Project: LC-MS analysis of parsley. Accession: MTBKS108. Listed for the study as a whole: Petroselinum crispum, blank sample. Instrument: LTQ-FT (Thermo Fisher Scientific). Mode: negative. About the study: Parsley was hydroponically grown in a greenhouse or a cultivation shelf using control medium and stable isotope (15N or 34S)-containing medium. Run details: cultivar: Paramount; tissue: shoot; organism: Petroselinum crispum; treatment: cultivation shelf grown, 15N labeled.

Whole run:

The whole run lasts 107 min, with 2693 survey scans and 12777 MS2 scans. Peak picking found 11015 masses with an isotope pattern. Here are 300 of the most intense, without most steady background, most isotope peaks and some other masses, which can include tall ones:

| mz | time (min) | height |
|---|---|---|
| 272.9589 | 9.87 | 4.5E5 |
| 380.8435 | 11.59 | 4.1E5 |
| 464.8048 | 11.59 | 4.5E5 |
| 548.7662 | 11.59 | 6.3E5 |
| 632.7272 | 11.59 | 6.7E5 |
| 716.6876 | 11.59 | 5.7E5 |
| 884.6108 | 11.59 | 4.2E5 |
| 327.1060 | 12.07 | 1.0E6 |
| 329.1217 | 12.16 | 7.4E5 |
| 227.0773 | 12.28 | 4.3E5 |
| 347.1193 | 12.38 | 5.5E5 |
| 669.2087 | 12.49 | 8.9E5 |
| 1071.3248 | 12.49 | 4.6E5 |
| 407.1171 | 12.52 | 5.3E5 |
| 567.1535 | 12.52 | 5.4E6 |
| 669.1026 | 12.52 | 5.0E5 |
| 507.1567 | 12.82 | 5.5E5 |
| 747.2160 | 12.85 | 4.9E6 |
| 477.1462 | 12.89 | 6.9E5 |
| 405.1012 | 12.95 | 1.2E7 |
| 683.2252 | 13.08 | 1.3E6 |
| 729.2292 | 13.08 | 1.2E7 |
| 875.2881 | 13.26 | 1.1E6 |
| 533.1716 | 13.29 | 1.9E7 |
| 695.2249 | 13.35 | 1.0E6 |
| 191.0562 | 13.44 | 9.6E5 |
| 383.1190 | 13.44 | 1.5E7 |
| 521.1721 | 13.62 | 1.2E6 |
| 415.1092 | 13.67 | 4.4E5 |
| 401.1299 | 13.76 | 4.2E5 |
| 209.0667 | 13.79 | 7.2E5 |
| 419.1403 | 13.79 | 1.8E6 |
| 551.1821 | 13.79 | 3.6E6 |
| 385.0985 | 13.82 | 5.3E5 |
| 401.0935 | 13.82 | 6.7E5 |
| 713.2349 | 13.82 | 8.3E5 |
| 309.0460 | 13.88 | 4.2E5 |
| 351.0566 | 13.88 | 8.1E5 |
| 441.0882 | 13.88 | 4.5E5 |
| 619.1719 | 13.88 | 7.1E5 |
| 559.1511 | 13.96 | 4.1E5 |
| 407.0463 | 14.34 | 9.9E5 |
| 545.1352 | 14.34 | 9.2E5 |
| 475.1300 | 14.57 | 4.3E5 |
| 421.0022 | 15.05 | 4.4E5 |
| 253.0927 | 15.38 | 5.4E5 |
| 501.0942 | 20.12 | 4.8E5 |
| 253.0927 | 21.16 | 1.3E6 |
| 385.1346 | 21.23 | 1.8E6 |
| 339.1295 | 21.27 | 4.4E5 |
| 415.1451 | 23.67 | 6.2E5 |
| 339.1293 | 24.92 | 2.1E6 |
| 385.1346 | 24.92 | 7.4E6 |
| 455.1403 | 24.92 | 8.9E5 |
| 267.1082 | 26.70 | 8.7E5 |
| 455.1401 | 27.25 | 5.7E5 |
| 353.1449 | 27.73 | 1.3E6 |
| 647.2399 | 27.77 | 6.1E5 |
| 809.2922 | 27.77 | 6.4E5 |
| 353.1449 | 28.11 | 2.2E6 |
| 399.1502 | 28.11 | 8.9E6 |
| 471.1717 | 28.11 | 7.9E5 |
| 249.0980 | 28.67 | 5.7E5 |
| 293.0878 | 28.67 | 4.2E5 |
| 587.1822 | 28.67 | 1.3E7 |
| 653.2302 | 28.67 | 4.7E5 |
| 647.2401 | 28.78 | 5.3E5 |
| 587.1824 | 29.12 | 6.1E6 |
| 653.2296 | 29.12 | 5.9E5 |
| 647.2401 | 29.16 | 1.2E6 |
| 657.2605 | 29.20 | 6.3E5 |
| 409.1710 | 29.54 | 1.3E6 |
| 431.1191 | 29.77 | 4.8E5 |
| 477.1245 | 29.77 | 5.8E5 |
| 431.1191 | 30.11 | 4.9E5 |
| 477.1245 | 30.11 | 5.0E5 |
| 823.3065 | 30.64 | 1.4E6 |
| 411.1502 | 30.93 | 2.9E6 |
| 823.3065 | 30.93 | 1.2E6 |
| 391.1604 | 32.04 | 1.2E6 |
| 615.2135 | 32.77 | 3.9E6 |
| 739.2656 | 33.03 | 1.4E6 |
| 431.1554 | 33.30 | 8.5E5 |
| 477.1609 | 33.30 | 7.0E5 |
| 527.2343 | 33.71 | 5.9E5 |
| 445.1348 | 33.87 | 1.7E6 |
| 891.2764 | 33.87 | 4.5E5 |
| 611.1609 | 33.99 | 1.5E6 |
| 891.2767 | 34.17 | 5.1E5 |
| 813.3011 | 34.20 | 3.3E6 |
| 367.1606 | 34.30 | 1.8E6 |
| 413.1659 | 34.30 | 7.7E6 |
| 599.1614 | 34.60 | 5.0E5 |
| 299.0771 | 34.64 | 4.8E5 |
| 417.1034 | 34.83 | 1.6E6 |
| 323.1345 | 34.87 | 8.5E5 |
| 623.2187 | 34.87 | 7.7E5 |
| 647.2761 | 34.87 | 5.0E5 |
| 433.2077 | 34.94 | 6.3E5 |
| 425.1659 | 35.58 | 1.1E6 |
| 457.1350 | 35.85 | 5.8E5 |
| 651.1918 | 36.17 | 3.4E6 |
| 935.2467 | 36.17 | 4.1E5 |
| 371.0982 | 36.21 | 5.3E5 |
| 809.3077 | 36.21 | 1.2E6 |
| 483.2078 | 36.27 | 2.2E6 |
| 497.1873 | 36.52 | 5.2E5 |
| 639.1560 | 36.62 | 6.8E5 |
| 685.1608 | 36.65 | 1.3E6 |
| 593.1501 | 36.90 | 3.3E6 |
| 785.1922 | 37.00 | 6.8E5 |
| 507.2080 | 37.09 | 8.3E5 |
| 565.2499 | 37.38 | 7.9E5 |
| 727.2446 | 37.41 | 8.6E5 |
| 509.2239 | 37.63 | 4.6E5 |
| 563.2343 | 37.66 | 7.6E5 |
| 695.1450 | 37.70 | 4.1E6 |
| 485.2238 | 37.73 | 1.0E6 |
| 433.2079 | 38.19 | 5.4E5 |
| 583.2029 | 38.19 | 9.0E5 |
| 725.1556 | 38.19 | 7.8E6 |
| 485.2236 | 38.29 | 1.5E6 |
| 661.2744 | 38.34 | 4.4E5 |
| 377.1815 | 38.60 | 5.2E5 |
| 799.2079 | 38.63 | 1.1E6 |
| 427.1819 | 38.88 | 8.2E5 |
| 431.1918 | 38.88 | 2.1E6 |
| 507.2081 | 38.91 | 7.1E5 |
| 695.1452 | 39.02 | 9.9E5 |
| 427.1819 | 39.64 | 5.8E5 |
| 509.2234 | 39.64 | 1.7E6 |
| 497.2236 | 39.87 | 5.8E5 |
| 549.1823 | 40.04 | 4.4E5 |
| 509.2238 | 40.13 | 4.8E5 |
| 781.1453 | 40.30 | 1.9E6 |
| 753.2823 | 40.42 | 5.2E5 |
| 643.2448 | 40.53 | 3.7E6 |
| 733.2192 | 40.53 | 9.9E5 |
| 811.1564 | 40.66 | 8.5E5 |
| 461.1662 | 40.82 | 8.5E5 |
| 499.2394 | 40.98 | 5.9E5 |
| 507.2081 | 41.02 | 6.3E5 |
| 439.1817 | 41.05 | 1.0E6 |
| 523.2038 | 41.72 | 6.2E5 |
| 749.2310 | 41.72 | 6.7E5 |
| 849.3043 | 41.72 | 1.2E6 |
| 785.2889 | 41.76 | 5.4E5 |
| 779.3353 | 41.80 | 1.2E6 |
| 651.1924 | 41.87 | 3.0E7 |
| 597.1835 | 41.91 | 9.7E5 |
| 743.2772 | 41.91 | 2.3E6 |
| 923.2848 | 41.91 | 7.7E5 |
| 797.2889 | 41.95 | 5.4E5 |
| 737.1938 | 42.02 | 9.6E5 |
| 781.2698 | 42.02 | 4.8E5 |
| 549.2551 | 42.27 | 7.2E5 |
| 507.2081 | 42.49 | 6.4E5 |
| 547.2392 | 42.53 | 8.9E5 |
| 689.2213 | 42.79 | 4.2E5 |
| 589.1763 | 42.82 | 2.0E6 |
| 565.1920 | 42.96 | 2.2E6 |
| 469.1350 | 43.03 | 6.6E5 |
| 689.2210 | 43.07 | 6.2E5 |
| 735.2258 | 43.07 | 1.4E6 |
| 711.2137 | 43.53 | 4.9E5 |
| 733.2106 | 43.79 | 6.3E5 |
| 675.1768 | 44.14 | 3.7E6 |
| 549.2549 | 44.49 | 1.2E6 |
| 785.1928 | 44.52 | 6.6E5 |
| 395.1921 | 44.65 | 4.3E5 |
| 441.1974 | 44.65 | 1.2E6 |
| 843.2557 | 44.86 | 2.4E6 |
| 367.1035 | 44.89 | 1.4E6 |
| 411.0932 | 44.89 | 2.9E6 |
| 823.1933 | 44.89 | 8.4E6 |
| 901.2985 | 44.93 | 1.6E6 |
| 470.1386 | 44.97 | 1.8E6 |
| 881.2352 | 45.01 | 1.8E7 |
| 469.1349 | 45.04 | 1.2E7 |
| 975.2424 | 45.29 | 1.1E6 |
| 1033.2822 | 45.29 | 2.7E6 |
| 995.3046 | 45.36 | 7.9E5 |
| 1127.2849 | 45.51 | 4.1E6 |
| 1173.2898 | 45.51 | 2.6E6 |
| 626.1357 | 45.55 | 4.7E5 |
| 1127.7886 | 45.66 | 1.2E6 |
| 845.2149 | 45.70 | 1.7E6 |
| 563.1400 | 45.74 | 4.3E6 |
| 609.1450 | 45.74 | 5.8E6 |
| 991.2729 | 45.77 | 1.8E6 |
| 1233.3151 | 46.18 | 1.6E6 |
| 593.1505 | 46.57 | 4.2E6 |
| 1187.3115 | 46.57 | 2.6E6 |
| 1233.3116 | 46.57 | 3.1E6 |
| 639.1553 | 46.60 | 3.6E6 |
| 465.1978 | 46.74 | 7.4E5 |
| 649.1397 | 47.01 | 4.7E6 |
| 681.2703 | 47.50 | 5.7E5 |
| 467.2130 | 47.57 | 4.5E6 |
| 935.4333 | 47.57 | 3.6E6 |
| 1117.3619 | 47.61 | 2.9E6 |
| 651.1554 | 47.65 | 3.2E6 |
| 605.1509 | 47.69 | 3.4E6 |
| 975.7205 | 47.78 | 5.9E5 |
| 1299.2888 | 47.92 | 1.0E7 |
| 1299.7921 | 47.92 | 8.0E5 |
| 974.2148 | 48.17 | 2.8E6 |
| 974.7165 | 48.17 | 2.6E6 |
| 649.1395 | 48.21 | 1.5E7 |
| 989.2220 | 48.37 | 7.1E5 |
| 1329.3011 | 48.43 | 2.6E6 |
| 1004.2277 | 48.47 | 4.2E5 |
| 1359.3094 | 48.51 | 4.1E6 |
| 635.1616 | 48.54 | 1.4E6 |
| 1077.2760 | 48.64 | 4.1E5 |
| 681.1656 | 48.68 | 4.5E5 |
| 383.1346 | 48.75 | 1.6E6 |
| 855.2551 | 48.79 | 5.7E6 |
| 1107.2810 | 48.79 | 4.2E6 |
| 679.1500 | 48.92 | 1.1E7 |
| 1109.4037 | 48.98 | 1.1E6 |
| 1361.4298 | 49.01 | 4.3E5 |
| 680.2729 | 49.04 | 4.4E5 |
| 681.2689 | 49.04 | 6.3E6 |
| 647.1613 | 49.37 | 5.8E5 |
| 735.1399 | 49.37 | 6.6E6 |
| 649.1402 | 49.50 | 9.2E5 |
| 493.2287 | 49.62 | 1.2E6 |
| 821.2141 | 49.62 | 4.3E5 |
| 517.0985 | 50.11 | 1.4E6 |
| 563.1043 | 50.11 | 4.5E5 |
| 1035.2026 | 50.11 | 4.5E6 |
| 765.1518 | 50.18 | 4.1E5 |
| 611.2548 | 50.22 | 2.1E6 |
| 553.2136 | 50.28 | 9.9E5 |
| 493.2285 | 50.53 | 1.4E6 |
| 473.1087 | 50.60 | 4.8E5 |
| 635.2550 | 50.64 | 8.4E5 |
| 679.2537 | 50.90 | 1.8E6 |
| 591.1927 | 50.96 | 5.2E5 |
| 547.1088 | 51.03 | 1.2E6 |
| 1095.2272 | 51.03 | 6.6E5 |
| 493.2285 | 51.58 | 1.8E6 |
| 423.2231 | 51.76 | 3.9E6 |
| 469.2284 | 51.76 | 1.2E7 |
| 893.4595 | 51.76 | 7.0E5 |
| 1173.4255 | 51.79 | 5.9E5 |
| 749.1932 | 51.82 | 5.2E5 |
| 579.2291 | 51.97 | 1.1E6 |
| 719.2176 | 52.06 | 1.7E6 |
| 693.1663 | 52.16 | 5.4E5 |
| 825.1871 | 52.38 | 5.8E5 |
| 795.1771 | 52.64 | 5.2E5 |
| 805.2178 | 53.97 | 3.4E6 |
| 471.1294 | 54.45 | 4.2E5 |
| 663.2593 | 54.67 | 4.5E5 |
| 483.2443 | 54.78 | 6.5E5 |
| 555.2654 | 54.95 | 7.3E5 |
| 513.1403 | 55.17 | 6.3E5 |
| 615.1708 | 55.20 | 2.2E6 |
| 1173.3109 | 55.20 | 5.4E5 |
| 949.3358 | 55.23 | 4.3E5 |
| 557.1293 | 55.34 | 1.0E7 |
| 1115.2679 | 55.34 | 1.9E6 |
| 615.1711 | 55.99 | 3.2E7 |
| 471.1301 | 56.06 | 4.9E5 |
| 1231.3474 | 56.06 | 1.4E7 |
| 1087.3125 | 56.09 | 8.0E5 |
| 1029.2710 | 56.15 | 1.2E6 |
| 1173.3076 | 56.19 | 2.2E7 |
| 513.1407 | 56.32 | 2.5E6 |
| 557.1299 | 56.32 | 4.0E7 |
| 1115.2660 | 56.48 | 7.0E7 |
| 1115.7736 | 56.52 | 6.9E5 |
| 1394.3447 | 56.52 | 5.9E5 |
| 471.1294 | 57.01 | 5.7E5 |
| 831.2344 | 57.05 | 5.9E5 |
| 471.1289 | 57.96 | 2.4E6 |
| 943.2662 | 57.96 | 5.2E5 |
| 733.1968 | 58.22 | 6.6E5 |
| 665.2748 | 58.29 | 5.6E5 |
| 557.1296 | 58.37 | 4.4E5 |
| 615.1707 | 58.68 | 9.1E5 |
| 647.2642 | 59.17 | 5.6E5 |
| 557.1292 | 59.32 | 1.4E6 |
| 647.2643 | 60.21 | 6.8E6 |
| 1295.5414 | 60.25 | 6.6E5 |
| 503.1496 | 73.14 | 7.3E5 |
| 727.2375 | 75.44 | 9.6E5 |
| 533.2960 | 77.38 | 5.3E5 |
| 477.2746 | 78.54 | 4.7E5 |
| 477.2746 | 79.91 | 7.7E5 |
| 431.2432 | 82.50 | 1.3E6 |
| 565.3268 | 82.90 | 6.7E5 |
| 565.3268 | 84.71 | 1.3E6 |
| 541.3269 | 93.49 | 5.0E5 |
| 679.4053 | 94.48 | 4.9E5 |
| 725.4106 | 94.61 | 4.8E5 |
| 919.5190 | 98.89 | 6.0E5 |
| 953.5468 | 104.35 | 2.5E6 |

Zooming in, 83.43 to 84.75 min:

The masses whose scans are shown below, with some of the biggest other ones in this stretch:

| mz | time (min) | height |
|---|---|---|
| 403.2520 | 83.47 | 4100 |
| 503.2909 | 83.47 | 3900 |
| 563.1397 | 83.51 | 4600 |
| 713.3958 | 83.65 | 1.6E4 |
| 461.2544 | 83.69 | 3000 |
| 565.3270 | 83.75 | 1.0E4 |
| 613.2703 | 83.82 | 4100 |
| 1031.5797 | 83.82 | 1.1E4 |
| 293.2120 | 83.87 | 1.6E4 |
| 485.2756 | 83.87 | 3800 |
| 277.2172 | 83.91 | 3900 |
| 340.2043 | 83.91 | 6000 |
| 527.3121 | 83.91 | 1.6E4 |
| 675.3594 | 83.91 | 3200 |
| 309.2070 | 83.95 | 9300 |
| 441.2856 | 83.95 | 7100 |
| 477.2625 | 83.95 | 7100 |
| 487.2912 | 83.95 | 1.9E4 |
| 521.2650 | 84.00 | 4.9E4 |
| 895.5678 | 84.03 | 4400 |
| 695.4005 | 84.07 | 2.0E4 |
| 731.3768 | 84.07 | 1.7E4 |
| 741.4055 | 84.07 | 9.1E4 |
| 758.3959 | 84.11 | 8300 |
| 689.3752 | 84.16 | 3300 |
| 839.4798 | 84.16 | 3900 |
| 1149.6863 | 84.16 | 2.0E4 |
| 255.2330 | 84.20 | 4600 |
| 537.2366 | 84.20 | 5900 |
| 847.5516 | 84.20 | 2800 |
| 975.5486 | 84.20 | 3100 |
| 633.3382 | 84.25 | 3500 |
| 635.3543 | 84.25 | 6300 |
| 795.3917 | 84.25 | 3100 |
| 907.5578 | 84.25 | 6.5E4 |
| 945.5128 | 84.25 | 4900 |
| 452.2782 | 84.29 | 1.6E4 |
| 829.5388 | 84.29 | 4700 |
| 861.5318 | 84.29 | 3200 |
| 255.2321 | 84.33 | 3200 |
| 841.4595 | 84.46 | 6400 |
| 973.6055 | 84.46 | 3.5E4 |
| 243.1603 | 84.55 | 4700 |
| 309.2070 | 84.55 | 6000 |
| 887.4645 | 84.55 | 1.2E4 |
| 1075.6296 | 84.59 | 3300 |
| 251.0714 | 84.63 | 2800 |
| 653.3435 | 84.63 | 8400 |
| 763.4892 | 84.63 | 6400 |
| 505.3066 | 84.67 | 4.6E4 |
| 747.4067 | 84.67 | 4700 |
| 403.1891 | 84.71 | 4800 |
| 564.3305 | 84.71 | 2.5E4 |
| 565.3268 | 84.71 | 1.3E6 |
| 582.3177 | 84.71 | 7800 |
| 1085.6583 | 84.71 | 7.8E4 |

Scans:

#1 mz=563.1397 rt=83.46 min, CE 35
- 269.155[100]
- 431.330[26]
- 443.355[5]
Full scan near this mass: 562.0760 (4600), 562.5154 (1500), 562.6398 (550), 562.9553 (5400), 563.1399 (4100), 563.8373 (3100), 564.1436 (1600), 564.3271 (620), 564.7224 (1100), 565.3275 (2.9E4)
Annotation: Tentative formulas, best first: C26H27O14-, score 0.65. If right, neutral C26H28O14, [M-H]-. The spectrum may be mixed.

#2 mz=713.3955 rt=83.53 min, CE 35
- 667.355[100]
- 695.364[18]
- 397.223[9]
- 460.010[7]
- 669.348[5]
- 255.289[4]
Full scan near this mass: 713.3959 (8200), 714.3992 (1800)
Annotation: Losses from the precursor: C2H6O to 667.355. Tentative formulas, best first: C27H62N4O15P-, score 0.38.

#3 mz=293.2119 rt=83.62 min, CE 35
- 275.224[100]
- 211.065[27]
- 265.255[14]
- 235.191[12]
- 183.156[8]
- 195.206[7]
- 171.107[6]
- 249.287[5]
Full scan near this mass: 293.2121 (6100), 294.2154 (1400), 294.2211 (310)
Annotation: Tentative composition C18H29O3-. This scan alone may not settle the call. Some main peaks are unassigned, so the spectrum may be mixed.

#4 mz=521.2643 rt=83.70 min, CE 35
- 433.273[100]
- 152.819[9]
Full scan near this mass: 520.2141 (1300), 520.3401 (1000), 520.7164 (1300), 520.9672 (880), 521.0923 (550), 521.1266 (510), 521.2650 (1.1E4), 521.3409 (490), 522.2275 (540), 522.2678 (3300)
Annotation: Tentative formulas, best first: C30H37N2O6-, score 0.14.

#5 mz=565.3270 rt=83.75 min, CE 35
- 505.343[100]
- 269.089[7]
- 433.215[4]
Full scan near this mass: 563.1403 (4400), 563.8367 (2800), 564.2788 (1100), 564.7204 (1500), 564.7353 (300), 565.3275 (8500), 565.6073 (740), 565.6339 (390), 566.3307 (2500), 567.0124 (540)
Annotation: Tentative formulas, best first: C25H49N4O8S-, score 0.46.

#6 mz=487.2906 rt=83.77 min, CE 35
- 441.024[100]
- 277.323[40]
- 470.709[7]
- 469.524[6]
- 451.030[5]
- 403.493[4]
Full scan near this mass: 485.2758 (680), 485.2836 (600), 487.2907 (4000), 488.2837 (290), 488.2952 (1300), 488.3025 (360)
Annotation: The ion is C25H43O9-. This scan alone may not settle the call. Some main peaks are unassigned, so the spectrum may be mixed.

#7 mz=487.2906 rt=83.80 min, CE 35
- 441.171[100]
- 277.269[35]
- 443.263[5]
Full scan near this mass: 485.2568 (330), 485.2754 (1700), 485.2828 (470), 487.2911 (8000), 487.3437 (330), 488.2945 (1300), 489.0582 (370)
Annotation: The ion is C25H43O9-. This scan alone may not settle the call. Some main peaks are unassigned, so the spectrum may be mixed.

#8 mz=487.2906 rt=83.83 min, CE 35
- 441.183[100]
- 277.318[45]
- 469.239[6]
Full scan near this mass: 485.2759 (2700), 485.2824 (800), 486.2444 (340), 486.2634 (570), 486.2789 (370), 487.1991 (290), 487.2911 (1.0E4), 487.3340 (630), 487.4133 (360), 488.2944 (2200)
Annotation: The ion is C25H43O9-. This scan alone may not settle the call. Some main peaks are unassigned, so the spectrum may be mixed.

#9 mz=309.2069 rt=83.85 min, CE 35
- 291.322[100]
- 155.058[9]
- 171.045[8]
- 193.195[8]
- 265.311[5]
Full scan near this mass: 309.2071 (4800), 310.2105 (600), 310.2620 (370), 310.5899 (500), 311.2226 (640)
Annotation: Tentative composition C18H29O4-. This scan alone may not settle the call. Some main peaks are unassigned, so the spectrum may be mixed.

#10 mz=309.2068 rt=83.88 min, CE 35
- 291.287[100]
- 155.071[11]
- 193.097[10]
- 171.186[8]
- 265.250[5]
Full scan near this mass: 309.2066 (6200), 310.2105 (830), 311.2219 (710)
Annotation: Tentative composition C18H29O4-. This scan alone may not settle the call. Some main peaks are unassigned, so the spectrum may be mixed.

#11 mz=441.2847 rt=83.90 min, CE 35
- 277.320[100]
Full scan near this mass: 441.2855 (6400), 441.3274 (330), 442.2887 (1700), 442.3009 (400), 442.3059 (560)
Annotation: Comes out with scan 6, and together they fit one molecule, C24H42O7, as [M+HCOO]- there and [M-H]- here. The ion is then C24H41O7-.

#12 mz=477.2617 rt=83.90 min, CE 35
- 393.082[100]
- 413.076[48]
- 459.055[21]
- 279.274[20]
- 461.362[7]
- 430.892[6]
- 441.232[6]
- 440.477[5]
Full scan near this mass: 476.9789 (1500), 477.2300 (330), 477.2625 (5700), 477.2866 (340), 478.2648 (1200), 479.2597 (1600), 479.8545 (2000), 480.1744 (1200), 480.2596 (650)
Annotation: Elutes with scan 6, and together they fit one molecule, C24H42O7, as [M+HCOO]- there and [M+Cl]- here. So this ion is probably C24H42ClO7-.

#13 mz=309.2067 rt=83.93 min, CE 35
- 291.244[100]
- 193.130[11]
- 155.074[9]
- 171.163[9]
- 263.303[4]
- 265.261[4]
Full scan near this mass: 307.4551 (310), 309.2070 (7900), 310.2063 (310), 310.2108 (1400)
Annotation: The ion is C18H29O4-. This scan alone may not settle the call. Some main peaks are unassigned, so the spectrum may be mixed.

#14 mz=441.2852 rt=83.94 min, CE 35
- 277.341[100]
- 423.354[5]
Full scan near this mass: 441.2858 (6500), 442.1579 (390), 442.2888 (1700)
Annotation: Elutes with scan 6, and the two masses fit one molecule, C24H42O7, as [M+HCOO]- there and [M-H]- here. That would make the ion C24H41O7-.

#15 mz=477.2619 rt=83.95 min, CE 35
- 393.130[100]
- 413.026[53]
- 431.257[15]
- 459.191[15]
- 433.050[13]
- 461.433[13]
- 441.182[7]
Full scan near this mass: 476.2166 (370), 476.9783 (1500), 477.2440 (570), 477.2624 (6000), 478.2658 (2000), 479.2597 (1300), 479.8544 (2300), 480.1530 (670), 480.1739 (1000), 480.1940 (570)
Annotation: Elutes with scan 6, and together they fit one molecule, C24H42O7, as [M+HCOO]- there and [M+Cl]- here. The ion is then C24H42ClO7-.

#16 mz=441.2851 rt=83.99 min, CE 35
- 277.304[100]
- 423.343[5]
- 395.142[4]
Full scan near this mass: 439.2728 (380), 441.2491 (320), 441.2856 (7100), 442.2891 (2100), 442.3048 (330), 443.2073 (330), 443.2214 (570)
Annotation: This mass peaks at the same time as that of scan 6, and together they fit one molecule, C24H42O7, as [M+HCOO]- there and [M-H]- here. The ion is then C24H41O7-.

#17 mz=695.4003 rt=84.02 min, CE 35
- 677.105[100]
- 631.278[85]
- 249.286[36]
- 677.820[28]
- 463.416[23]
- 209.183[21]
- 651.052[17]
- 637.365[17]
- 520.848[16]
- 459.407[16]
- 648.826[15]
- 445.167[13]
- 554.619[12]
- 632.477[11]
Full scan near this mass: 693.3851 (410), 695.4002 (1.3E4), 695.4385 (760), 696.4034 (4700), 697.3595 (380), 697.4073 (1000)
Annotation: Tentative composition C37H59O12-. Some main peaks are unassigned, so the spectrum may be mixed.

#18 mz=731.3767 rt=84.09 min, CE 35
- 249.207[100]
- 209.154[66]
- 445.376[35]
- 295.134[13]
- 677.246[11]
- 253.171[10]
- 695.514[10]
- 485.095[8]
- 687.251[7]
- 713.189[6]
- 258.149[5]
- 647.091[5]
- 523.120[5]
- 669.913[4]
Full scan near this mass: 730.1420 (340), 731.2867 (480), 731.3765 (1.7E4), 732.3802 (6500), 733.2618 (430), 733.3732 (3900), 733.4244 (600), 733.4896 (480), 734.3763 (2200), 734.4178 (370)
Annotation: Appears at about the same time as scan 17, and the two masses fit one molecule, C37H60O12, as [M-H]- there and [M+Cl]- here. From this scan alone: Tentative formulas, best first: C38H55N2O12-, score 0.09.

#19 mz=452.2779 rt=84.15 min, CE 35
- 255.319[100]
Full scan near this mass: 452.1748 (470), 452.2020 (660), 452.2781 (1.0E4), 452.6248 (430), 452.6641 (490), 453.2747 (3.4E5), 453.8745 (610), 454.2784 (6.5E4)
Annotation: The ion is C21H43NO7P-. This scan alone may not settle the call. Some main peaks are unassigned, so the spectrum may be mixed.

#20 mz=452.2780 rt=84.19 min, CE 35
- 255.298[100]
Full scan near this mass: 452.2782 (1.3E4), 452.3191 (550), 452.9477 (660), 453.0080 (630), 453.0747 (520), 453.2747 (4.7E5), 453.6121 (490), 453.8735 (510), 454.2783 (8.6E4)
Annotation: Tentative composition C21H43NO7P-. This scan alone may not settle the call.

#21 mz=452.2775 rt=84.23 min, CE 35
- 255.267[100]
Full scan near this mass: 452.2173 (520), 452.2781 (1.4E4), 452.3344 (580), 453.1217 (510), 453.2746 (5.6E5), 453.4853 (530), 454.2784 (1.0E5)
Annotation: Tentative composition C21H43NO7P-. This scan alone may not settle the call.

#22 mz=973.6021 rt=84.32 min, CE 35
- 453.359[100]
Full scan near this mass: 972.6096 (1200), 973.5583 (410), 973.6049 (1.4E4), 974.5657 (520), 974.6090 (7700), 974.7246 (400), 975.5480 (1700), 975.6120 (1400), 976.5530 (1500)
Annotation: A weak lead: PI 40:4, C49H87O13P, [M+CH3COO]-. Estimated probability 0.55.
Annotated peaks:
  453.359 = C27H49O5-

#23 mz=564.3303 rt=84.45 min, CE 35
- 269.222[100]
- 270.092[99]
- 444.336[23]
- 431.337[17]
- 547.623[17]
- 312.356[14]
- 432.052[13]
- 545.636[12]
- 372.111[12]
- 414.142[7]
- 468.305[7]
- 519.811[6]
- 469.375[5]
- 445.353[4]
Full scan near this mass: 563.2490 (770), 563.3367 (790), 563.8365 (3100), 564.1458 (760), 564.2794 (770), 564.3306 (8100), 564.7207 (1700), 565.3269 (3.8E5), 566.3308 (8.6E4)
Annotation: The ion is C27H51NO9P-. This scan alone may not settle the call. The spectrum may be mixed.

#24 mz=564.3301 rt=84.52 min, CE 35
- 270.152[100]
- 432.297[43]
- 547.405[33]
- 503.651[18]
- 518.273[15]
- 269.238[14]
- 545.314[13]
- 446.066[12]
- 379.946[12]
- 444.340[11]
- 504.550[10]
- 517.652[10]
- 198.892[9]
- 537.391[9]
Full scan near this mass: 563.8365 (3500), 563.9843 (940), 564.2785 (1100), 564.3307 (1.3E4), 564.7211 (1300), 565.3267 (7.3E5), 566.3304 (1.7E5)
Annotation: The ion is C27H51NO9P-. This scan alone may not settle the call.

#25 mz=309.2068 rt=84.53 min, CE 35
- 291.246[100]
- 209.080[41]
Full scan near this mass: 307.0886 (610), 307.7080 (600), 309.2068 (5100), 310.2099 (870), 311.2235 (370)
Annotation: Tentative composition C18H29O4-. Some main peaks are unassigned, so the spectrum may be mixed.

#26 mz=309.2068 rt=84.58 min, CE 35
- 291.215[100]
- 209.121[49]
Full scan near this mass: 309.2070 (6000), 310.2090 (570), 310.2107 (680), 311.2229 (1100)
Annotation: Tentative composition C18H29O4-. Some main peaks are unassigned, so the spectrum may be mixed.

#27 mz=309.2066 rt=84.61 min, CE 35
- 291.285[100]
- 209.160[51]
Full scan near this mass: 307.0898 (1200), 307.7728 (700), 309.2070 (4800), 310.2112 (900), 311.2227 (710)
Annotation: Tentative composition C18H29O4-. Some main peaks are unassigned, so the spectrum may be mixed.

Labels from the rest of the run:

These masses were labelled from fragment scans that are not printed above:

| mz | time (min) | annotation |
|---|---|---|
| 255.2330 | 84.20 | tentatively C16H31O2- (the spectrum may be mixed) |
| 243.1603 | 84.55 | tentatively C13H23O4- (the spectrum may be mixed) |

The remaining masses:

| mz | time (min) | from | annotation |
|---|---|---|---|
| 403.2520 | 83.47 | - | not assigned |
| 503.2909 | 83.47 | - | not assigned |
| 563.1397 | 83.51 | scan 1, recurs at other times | not assigned (perhaps background, or a peak's tail) |
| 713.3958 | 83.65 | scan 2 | not assigned |
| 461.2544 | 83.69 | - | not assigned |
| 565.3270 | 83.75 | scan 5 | not assigned |
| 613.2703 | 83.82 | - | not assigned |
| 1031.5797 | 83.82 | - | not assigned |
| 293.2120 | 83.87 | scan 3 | tentatively C18H29O3- (the spectrum may be mixed) |
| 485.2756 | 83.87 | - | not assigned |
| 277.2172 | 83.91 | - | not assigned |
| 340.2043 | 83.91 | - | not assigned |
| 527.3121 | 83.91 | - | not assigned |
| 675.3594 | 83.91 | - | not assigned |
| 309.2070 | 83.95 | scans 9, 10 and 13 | tentatively C18H29O4- (the spectrum may be mixed) |
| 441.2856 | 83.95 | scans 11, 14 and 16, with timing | probably [M-H]- of the molecule that gives 487.2912 (C24H42O7) |
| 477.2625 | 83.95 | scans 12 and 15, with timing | probably [M+Cl]- of the molecule that gives 487.2912 (C24H42O7) |
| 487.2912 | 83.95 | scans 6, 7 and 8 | probably C25H43O9- (the spectrum may be mixed), which with 441.2856 and 477.2625 fits [M+HCOO]- of C24H42O7 |
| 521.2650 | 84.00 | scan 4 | not assigned |
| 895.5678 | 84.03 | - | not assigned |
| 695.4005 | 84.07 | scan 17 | tentatively C37H59O12- (the spectrum may be mixed), which with 741.4055, 731.3768 and 758.3959 fits [M-H]- of C37H60O12 |
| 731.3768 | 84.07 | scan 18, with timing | probably [M+Cl]- of the molecule that gives 695.4005 (tentatively C37H60O12) |
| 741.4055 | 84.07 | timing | probably [M+HCOO]- of the molecule that gives 695.4005 (tentatively C37H60O12) |
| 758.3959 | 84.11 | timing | probably [M+NO3]- of the molecule that gives 695.4005 (tentatively C37H60O12) |
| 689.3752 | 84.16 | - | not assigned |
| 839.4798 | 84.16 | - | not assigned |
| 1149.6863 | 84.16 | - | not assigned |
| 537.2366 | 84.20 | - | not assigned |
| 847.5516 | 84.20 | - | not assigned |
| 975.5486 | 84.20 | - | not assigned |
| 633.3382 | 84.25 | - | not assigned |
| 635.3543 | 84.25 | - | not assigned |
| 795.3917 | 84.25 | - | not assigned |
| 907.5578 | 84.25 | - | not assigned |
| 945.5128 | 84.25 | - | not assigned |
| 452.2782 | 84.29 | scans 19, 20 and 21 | probably C21H43NO7P- (the spectrum may be mixed) |
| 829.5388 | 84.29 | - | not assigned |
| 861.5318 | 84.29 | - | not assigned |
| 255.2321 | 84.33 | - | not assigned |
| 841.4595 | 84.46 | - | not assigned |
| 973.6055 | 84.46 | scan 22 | tentatively PI 40:4, C49H87O13P [M+CH3COO]- |
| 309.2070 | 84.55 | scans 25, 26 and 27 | tentatively C18H29O4- (the spectrum may be mixed) |
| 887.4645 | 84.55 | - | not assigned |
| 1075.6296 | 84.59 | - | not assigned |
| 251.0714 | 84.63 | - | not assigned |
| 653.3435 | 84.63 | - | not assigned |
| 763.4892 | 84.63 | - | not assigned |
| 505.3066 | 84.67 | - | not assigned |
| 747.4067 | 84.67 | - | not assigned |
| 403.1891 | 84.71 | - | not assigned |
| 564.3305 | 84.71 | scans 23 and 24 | probably C27H51NO9P- (the spectrum may be mixed) |
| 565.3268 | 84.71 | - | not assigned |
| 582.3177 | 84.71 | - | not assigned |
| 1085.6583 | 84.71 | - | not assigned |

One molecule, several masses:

- At 83.95 min, 3 masses probably come from one molecule, C24H42O7: 487.2912 [M+HCOO]-, 441.2856 [M-H]- and 477.2625 [M+Cl]-.
- At 84.07 min, 4 masses probably come from one molecule, C37H60O12: 695.4005 [M-H]-, 741.4055 [M+HCOO]-, 731.3768 [M+Cl]- and 758.3959 [M+NO3]-.